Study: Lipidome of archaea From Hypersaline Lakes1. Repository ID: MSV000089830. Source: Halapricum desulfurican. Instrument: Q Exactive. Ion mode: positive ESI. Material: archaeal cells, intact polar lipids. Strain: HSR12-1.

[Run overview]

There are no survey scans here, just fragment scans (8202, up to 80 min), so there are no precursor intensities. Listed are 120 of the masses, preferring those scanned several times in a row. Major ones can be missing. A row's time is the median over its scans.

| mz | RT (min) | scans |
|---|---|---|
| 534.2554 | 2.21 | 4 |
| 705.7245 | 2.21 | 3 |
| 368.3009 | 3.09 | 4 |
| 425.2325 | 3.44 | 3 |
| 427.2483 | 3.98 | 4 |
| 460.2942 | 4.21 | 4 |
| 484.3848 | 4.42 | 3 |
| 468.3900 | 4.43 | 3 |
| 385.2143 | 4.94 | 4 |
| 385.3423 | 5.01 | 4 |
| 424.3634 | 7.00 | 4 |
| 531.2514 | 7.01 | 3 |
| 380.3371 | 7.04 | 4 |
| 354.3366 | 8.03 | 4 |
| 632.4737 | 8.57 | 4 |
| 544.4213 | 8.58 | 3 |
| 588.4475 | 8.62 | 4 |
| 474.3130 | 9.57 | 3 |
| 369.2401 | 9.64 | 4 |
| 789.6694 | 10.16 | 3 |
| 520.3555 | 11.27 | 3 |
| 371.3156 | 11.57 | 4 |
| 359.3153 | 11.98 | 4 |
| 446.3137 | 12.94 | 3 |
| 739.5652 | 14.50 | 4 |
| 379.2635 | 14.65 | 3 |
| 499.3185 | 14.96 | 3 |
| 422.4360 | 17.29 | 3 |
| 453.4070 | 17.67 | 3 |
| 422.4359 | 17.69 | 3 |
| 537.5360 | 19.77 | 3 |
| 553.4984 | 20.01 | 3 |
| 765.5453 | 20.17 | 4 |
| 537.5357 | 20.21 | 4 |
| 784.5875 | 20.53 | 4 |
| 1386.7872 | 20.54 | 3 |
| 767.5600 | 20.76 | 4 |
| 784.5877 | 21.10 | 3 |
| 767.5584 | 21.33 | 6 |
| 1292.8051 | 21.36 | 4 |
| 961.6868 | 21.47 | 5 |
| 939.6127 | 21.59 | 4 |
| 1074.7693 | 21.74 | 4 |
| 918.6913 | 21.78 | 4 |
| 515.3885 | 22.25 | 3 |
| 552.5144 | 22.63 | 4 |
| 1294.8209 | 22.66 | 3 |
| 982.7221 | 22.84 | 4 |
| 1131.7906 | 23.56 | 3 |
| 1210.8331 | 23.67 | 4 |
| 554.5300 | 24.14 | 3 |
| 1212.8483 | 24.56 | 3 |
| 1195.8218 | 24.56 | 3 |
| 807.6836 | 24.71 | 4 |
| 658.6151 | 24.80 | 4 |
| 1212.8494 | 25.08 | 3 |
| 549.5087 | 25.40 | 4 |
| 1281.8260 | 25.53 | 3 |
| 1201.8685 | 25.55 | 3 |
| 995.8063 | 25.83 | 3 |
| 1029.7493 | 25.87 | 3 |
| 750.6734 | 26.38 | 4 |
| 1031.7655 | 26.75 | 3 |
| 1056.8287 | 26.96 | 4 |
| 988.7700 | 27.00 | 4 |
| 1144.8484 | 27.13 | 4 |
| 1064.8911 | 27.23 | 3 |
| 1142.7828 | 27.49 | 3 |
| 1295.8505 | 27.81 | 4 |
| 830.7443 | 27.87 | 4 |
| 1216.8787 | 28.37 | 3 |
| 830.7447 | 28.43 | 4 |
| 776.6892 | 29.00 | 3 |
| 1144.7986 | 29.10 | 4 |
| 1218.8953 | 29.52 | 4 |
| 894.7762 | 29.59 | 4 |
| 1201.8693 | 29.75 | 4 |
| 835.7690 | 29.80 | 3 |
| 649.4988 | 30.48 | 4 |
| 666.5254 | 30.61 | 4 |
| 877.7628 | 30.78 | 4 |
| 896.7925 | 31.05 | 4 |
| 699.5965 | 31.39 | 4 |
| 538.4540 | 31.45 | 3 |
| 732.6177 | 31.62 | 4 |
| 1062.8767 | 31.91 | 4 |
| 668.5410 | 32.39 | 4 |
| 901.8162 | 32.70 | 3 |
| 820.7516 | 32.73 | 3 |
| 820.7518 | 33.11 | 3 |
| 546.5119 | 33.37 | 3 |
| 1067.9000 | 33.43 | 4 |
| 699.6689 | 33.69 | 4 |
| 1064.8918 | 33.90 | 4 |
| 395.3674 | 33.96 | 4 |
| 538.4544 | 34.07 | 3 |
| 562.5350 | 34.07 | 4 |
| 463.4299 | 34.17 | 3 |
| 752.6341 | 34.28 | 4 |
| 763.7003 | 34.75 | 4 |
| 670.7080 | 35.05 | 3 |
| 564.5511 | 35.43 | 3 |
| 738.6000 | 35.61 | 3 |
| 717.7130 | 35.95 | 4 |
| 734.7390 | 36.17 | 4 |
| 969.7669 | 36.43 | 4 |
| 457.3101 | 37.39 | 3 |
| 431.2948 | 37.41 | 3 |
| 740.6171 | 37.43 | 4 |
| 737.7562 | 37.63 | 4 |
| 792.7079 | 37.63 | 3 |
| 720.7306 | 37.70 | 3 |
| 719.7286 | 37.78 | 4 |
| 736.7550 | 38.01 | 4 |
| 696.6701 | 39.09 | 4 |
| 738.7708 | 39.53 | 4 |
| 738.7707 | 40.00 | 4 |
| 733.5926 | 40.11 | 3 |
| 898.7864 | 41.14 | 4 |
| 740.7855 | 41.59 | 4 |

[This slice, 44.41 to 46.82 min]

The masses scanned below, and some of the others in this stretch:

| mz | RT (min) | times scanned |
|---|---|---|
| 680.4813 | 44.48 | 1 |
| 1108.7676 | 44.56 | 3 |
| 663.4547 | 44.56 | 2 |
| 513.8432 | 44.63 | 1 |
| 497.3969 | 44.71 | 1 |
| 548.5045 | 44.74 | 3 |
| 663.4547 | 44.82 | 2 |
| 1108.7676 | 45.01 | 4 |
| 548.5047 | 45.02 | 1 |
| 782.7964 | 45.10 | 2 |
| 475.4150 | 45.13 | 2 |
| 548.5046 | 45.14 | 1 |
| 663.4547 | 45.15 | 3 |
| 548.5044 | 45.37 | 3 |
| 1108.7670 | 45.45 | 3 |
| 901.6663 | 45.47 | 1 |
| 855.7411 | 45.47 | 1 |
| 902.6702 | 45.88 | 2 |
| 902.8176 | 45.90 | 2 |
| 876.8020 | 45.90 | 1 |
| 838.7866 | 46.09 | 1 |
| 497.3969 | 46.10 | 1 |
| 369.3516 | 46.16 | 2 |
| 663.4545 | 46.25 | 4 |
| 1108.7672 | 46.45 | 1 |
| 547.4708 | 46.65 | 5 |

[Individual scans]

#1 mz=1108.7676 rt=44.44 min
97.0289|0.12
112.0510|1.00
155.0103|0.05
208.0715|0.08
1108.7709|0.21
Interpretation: Low-mass fragments fit 112.0510 C4H6N3O+, 97.0289 C5H5O2+.

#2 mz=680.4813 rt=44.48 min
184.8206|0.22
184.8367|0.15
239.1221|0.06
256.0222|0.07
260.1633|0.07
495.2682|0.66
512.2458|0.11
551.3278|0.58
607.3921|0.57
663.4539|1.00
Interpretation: Composition C42H67NO4P+; not identified further. Another ion of the same compound would help confirm this.

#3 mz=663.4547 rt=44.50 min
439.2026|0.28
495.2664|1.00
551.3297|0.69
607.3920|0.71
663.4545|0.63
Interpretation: Composition C42H64O4P+; not identified further.

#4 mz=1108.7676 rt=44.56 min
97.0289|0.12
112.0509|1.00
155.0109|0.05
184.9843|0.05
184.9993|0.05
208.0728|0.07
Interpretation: Low-mass fragments fit 112.0509 C4H6N3O+, 97.0289 C5H5O2+.

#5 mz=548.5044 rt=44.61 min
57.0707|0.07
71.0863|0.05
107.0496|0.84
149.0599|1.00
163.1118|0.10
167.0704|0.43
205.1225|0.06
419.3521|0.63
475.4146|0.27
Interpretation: [M+NH4]+ of C35H62O3; probably Irganox 1076, CCCCCCCCCCCCCCCCCCOC(=O)CCc1cc(C(C)(C)C)c(O)c(C(C)(C)C)c1 or a near isomer. Confidence 0.73.
Peaks: m/z 205.1225 C13H17O2+ | m/z 167.0704 C9H11O3+ | m/z 163.1118 C11H15O+ | m/z 149.0599 C9H9O2+ | m/z 107.0496 C7H7O+ | m/z 71.0863 C5H11+ | m/z 57.0707 C4H9+

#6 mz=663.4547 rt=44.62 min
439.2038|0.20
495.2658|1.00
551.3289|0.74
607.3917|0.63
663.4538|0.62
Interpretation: [M+H]+ of C42H63O4P, probably Tris(2,4-di-tert-butylphenyl)phosphate, CC(C)(C)c1ccc(OP(=O)(Oc2ccc(C(C)(C)C)cc2C(C)(C)C)Oc2ccc(C(C)(C)C)cc2C(C)(C)C)c(C(C)(C)C)c1.

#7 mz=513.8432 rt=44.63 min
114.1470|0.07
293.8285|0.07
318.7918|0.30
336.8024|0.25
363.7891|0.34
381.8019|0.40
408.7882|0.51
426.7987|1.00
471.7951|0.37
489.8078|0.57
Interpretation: Likely inorganic or metal-containing ion. Confidence 0.80.

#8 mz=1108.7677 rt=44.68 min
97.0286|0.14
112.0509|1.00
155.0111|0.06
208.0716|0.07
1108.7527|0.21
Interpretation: Low-mass fragments fit 112.0509 C4H6N3O+, 97.0286 C5H5O2+.

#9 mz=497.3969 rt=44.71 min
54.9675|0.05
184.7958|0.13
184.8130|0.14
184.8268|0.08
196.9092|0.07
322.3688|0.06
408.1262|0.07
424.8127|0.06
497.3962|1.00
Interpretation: Composition C31H54NaO3+; not identified further. Another ion of the same compound would help confirm this.

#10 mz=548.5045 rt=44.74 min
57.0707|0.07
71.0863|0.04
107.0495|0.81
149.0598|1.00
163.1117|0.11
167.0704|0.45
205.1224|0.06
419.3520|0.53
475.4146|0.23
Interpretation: [M+NH4]+ of C35H62O3; probably Irganox 1076, CCCCCCCCCCCCCCCCCCOC(=O)CCc1cc(C(C)(C)C)c(O)c(C(C)(C)C)c1 or a near isomer. Confidence 0.73. Likely class: Fatty Acyls.
Peaks: m/z 205.1224 C13H17O2+ | m/z 167.0704 C9H11O3+ | m/z 163.1117 C11H15O+ | m/z 149.0598 C9H9O2+ | m/z 107.0495 C7H7O+ | m/z 71.0863 C5H11+ | m/z 57.0707 C4H9+

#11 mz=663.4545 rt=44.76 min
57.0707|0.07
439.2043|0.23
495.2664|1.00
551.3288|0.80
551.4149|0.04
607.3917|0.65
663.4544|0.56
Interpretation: [M+H]+ of C42H63O4P, probably Tris(2,4-di-tert-butylphenyl)phosphate, CC(C)(C)c1ccc(OP(=O)(Oc2ccc(C(C)(C)C)cc2C(C)(C)C)Oc2ccc(C(C)(C)C)cc2C(C)(C)C)c(C(C)(C)C)c1.

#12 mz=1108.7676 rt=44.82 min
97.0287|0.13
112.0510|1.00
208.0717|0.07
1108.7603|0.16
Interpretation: Low-mass fragments fit 112.0510 C4H6N3O+, 97.0287 C5H5O2+.

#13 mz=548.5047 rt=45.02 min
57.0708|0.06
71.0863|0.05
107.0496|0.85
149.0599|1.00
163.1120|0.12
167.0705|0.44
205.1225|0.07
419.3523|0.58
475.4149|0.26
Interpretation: [M+NH4]+ of C35H62O3; probably Irganox 1076, CCCCCCCCCCCCCCCCCCOC(=O)CCc1cc(C(C)(C)C)c(O)c(C(C)(C)C)c1 or a near isomer. Confidence 0.73.
Peaks: m/z 205.1225 C13H17O2+ | m/z 167.0705 C9H11O3+ | m/z 163.1120 C11H15O+ | m/z 149.0599 C9H9O2+ | m/z 107.0496 C7H7O+ | m/z 71.0863 C5H11+ | m/z 57.0708 C4H9+

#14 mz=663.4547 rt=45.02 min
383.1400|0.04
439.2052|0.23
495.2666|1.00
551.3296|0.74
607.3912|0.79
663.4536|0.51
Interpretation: [M+H]+ of C42H63O4P, probably Tris(2,4-di-tert-butylphenyl)phosphate, CC(C)(C)c1ccc(OP(=O)(Oc2ccc(C(C)(C)C)cc2C(C)(C)C)Oc2ccc(C(C)(C)C)cc2C(C)(C)C)c(C(C)(C)C)c1.

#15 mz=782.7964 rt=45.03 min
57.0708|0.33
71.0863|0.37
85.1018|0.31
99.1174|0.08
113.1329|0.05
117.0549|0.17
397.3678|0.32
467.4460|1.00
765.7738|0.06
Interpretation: Best ion formula, uncertain: C50H104NO4+.

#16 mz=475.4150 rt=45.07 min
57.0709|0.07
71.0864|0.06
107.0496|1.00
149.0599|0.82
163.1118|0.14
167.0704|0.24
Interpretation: [M+H]+ of C31H54O3; probably octadecyl 3-(3-tert-butyl-4-hydroxyphenyl)propanoate, CCCCCCCCCCCCCCCCCCOC(=O)CCc1ccc(O)c(C(C)(C)C)c1 or a near isomer. Confidence 0.71. Likely class: Fatty Acyls.
Peaks: m/z 167.0704 C9H11O3+ | m/z 163.1118 C11H15O+ | m/z 149.0599 C9H9O2+ | m/z 107.0496 C7H7O+ | m/z 71.0864 C5H11+ | m/z 57.0709 C4H9+

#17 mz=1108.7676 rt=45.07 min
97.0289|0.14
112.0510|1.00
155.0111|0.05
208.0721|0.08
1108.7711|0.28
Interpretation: Low-mass fragments fit 112.0510 C4H6N3O+, 97.0289 C5H5O2+.

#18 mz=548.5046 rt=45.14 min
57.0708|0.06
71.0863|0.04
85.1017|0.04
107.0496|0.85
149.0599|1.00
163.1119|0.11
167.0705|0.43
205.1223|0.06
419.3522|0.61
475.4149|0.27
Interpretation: [M+NH4]+ of C35H62O3; probably Irganox 1076, CCCCCCCCCCCCCCCCCCOC(=O)CCc1cc(C(C)(C)C)c(O)c(C(C)(C)C)c1 or a near isomer. Confidence 0.73.
Peaks: m/z 205.1223 C13H17O2+ | m/z 167.0705 C9H11O3+ | m/z 163.1119 C11H15O+ | m/z 149.0599 C9H9O2+ | m/z 107.0496 C7H7O+ | m/z 85.1017 C6H13+ | m/z 71.0863 C5H11+ | m/z 57.0708 C4H9+

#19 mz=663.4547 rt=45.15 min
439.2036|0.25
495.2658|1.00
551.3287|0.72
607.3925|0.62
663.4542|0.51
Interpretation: [M+H]+ of C42H63O4P, probably Tris(2,4-di-tert-butylphenyl)phosphate, CC(C)(C)c1ccc(OP(=O)(Oc2ccc(C(C)(C)C)cc2C(C)(C)C)Oc2ccc(C(C)(C)C)cc2C(C)(C)C)c(C(C)(C)C)c1.

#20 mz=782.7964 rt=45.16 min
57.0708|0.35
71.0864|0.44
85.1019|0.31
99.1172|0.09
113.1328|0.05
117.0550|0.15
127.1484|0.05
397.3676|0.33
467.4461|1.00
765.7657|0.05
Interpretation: Best ion formula, uncertain: C50H104NO4+.

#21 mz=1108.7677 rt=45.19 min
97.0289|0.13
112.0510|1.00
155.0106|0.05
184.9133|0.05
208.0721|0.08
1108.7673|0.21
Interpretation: Low-mass fragments fit 112.0510 C4H6N3O+, 97.0289 C5H5O2+.

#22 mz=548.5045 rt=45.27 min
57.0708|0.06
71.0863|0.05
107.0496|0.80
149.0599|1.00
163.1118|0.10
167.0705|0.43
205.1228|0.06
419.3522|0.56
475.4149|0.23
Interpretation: [M+NH4]+ of C35H62O3; probably Irganox 1076, CCCCCCCCCCCCCCCCCCOC(=O)CCc1cc(C(C)(C)C)c(O)c(C(C)(C)C)c1 or a near isomer. Confidence 0.73.
Peaks: m/z 205.1228 C13H17O2+ | m/z 167.0705 C9H11O3+ | m/z 163.1118 C11H15O+ | m/z 149.0599 C9H9O2+ | m/z 107.0496 C7H7O+ | m/z 71.0863 C5H11+ | m/z 57.0708 C4H9+

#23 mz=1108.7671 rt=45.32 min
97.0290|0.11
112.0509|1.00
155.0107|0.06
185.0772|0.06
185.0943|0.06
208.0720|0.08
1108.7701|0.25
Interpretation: Low-mass fragments fit 112.0509 C4H6N3O+, 97.0290 C5H5O2+.

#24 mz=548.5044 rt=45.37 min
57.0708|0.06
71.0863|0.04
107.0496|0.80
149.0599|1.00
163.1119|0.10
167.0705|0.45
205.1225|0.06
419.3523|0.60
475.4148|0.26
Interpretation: [M+NH4]+ of C35H62O3; probably Irganox 1076, CCCCCCCCCCCCCCCCCCOC(=O)CCc1cc(C(C)(C)C)c(O)c(C(C)(C)C)c1 or a near isomer. Confidence 0.73. Likely class: Fatty Acyls.
Peaks: m/z 205.1225 C13H17O2+ | m/z 167.0705 C9H11O3+ | m/z 163.1119 C11H15O+ | m/z 149.0599 C9H9O2+ | m/z 107.0496 C7H7O+ | m/z 71.0863 C5H11+ | m/z 57.0708 C4H9+

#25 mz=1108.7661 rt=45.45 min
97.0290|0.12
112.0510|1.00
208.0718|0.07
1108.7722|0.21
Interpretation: Low-mass fragments fit 112.0510 C4H6N3O+, 97.0290 C5H5O2+.

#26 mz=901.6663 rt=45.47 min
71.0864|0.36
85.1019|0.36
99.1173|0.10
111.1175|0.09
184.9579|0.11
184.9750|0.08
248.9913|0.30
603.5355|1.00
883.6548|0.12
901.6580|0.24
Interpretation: Low-mass fragments fit 111.1175 C8H15+, 99.1173 C7H15+, 85.1019 C6H13+.

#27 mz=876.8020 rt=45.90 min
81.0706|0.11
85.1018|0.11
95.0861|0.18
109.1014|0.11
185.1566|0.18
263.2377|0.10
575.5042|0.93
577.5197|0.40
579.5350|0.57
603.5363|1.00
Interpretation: [M+NH4]+ of TG 52:2, C55H102O6 (rule-based lipid annotation).
Peaks: m/z 603.5363 C39H71O4+ | m/z 263.2377 C18H31O+ | m/z 109.1014 C8H13+ | m/z 95.0861 C7H11+ | m/z 85.1018 C6H13+ | m/z 81.0706 C6H9+

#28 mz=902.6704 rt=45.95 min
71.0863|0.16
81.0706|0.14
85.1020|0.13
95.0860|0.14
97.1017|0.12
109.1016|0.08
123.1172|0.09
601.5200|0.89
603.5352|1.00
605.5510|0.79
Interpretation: Low-mass fragments fit 123.1172 C9H15+, 109.1016 C8H13+, 97.1017 C7H13+, 95.0860 C7H11+, 85.1020 C6H13+, 81.0706 C6H9+, 71.0863 C5H11+.

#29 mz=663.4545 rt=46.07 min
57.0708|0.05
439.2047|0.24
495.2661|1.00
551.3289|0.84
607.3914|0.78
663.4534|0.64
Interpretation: [M+H]+ of C42H63O4P, probably Tris(2,4-di-tert-butylphenyl)phosphate, CC(C)(C)c1ccc(OP(=O)(Oc2ccc(C(C)(C)C)cc2C(C)(C)C)Oc2ccc(C(C)(C)C)cc2C(C)(C)C)c(C(C)(C)C)c1.

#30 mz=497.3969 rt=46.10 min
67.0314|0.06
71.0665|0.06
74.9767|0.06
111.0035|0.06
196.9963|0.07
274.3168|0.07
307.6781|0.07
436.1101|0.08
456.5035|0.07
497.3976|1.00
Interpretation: Composition C31H54NaO3+; not identified further. Another ion of the same compound would help confirm this.

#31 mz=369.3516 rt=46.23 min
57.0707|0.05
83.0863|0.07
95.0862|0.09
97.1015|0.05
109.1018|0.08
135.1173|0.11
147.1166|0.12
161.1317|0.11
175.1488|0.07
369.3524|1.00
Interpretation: Tentatively 5-beta-cholestan-3-beta,6-beta-diol, CC(C)CCCC(C)C1CCC2C3CC(O)C4CC(O)CCC4(C)C3CCC12C or a related isomer (C27H48O2, [M+H-2H2O]+). Confidence 0.66.
Peaks: m/z 369.3524 precursor | m/z 175.1488 C13H19+ | m/z 147.1166 C11H15+ | m/z 135.1173 C10H15+ | m/z 109.1018 C8H13+ | m/z 97.1015 C7H13+ | m/z 95.0862 C7H11+ | m/z 83.0863 C6H11+ | m/z 57.0707 C4H9+

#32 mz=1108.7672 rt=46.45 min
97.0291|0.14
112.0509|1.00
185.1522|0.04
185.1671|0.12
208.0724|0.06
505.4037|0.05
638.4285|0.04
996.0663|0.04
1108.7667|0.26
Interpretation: Low-mass fragments fit 112.0509 C4H6N3O+, 97.0291 C5H5O2+.

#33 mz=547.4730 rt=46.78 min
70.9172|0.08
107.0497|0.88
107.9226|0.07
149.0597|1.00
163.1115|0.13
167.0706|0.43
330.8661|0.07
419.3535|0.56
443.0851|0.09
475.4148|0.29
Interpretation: Composition C35H63O4+; not identified further. Confidence 0.99. Likely class: Fatty Acyls.
Peaks: m/z 419.3535 C27H47O3+ | m/z 167.0706 C9H11O3+ | m/z 149.0597 C9H9O2+ | m/z 107.0497 C7H7O+

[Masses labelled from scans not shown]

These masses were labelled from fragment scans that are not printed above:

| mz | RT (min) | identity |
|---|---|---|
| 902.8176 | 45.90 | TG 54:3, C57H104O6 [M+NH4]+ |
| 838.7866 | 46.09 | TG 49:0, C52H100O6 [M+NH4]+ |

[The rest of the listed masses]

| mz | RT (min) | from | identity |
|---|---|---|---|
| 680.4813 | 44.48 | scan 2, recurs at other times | probably C42H67NO4P+ (perhaps background, or a peak's tail) |
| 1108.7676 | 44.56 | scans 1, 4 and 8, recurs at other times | no label (perhaps background, or a peak's tail) |
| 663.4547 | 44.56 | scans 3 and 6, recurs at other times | likely Tris(2,4-di-tert-butylphenyl)phosphate, C42H63O4P [M+H]+, usually a lab contaminant (perhaps background, or a peak's tail) |
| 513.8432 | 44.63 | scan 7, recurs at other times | probably an inorganic or metal-containing ion (perhaps background, or a peak's tail) |
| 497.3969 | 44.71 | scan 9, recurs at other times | probably C31H54NaO3+ (perhaps background, or a peak's tail) |
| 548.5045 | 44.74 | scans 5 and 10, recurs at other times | likely Irganox 1076 or an isomer, C35H62O3 [M+NH4]+, usually a lab contaminant (perhaps background, or a peak's tail) |
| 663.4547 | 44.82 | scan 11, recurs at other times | likely Tris(2,4-di-tert-butylphenyl)phosphate, C42H63O4P [M+H]+, usually a lab contaminant (perhaps background, or a peak's tail) |
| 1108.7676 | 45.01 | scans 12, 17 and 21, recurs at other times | no label (perhaps background, or a peak's tail) |
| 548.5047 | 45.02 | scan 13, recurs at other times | likely Irganox 1076 or an isomer, C35H62O3 [M+NH4]+, usually a lab contaminant (perhaps background, or a peak's tail) |
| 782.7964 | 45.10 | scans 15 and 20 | tentatively C50H104NO4+ |
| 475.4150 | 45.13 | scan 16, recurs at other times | likely octadecyl 3-(3-tert-butyl-4-hydroxyphenyl)propanoate or an isomer, C31H54O3 [M+H]+, usually a lab contaminant (perhaps background, or a peak's tail) |
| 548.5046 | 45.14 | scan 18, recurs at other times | likely Irganox 1076 or an isomer, C35H62O3 [M+NH4]+, usually a lab contaminant (perhaps background, or a peak's tail) |
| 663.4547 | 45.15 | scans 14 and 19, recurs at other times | likely Tris(2,4-di-tert-butylphenyl)phosphate, C42H63O4P [M+H]+, usually a lab contaminant (perhaps background, or a peak's tail) |
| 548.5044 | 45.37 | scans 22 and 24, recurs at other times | likely Irganox 1076 or an isomer, C35H62O3 [M+NH4]+, usually a lab contaminant (perhaps background, or a peak's tail) |
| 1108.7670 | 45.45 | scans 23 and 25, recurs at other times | no label (perhaps background, or a peak's tail) |
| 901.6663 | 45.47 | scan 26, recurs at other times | no label (perhaps background, or a peak's tail) |
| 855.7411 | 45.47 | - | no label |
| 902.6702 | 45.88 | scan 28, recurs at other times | no label (perhaps background, or a peak's tail) |
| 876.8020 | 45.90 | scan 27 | TG 52:2, C55H102O6 [M+NH4]+ |
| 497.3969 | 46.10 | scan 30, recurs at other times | probably C31H54NaO3+ (perhaps background, or a peak's tail) |
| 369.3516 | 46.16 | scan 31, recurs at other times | tentatively 5-beta-cholestan-3-beta,6-beta-diol or an isomer, C27H48O2 [M+H-2H2O]+ (perhaps background, or a peak's tail) |
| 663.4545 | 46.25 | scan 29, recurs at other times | likely Tris(2,4-di-tert-butylphenyl)phosphate, C42H63O4P [M+H]+, usually a lab contaminant (perhaps background, or a peak's tail) |
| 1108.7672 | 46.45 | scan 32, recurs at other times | no label (perhaps background, or a peak's tail) |
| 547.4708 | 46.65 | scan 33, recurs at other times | C35H63O4+ (perhaps background, or a peak's tail) |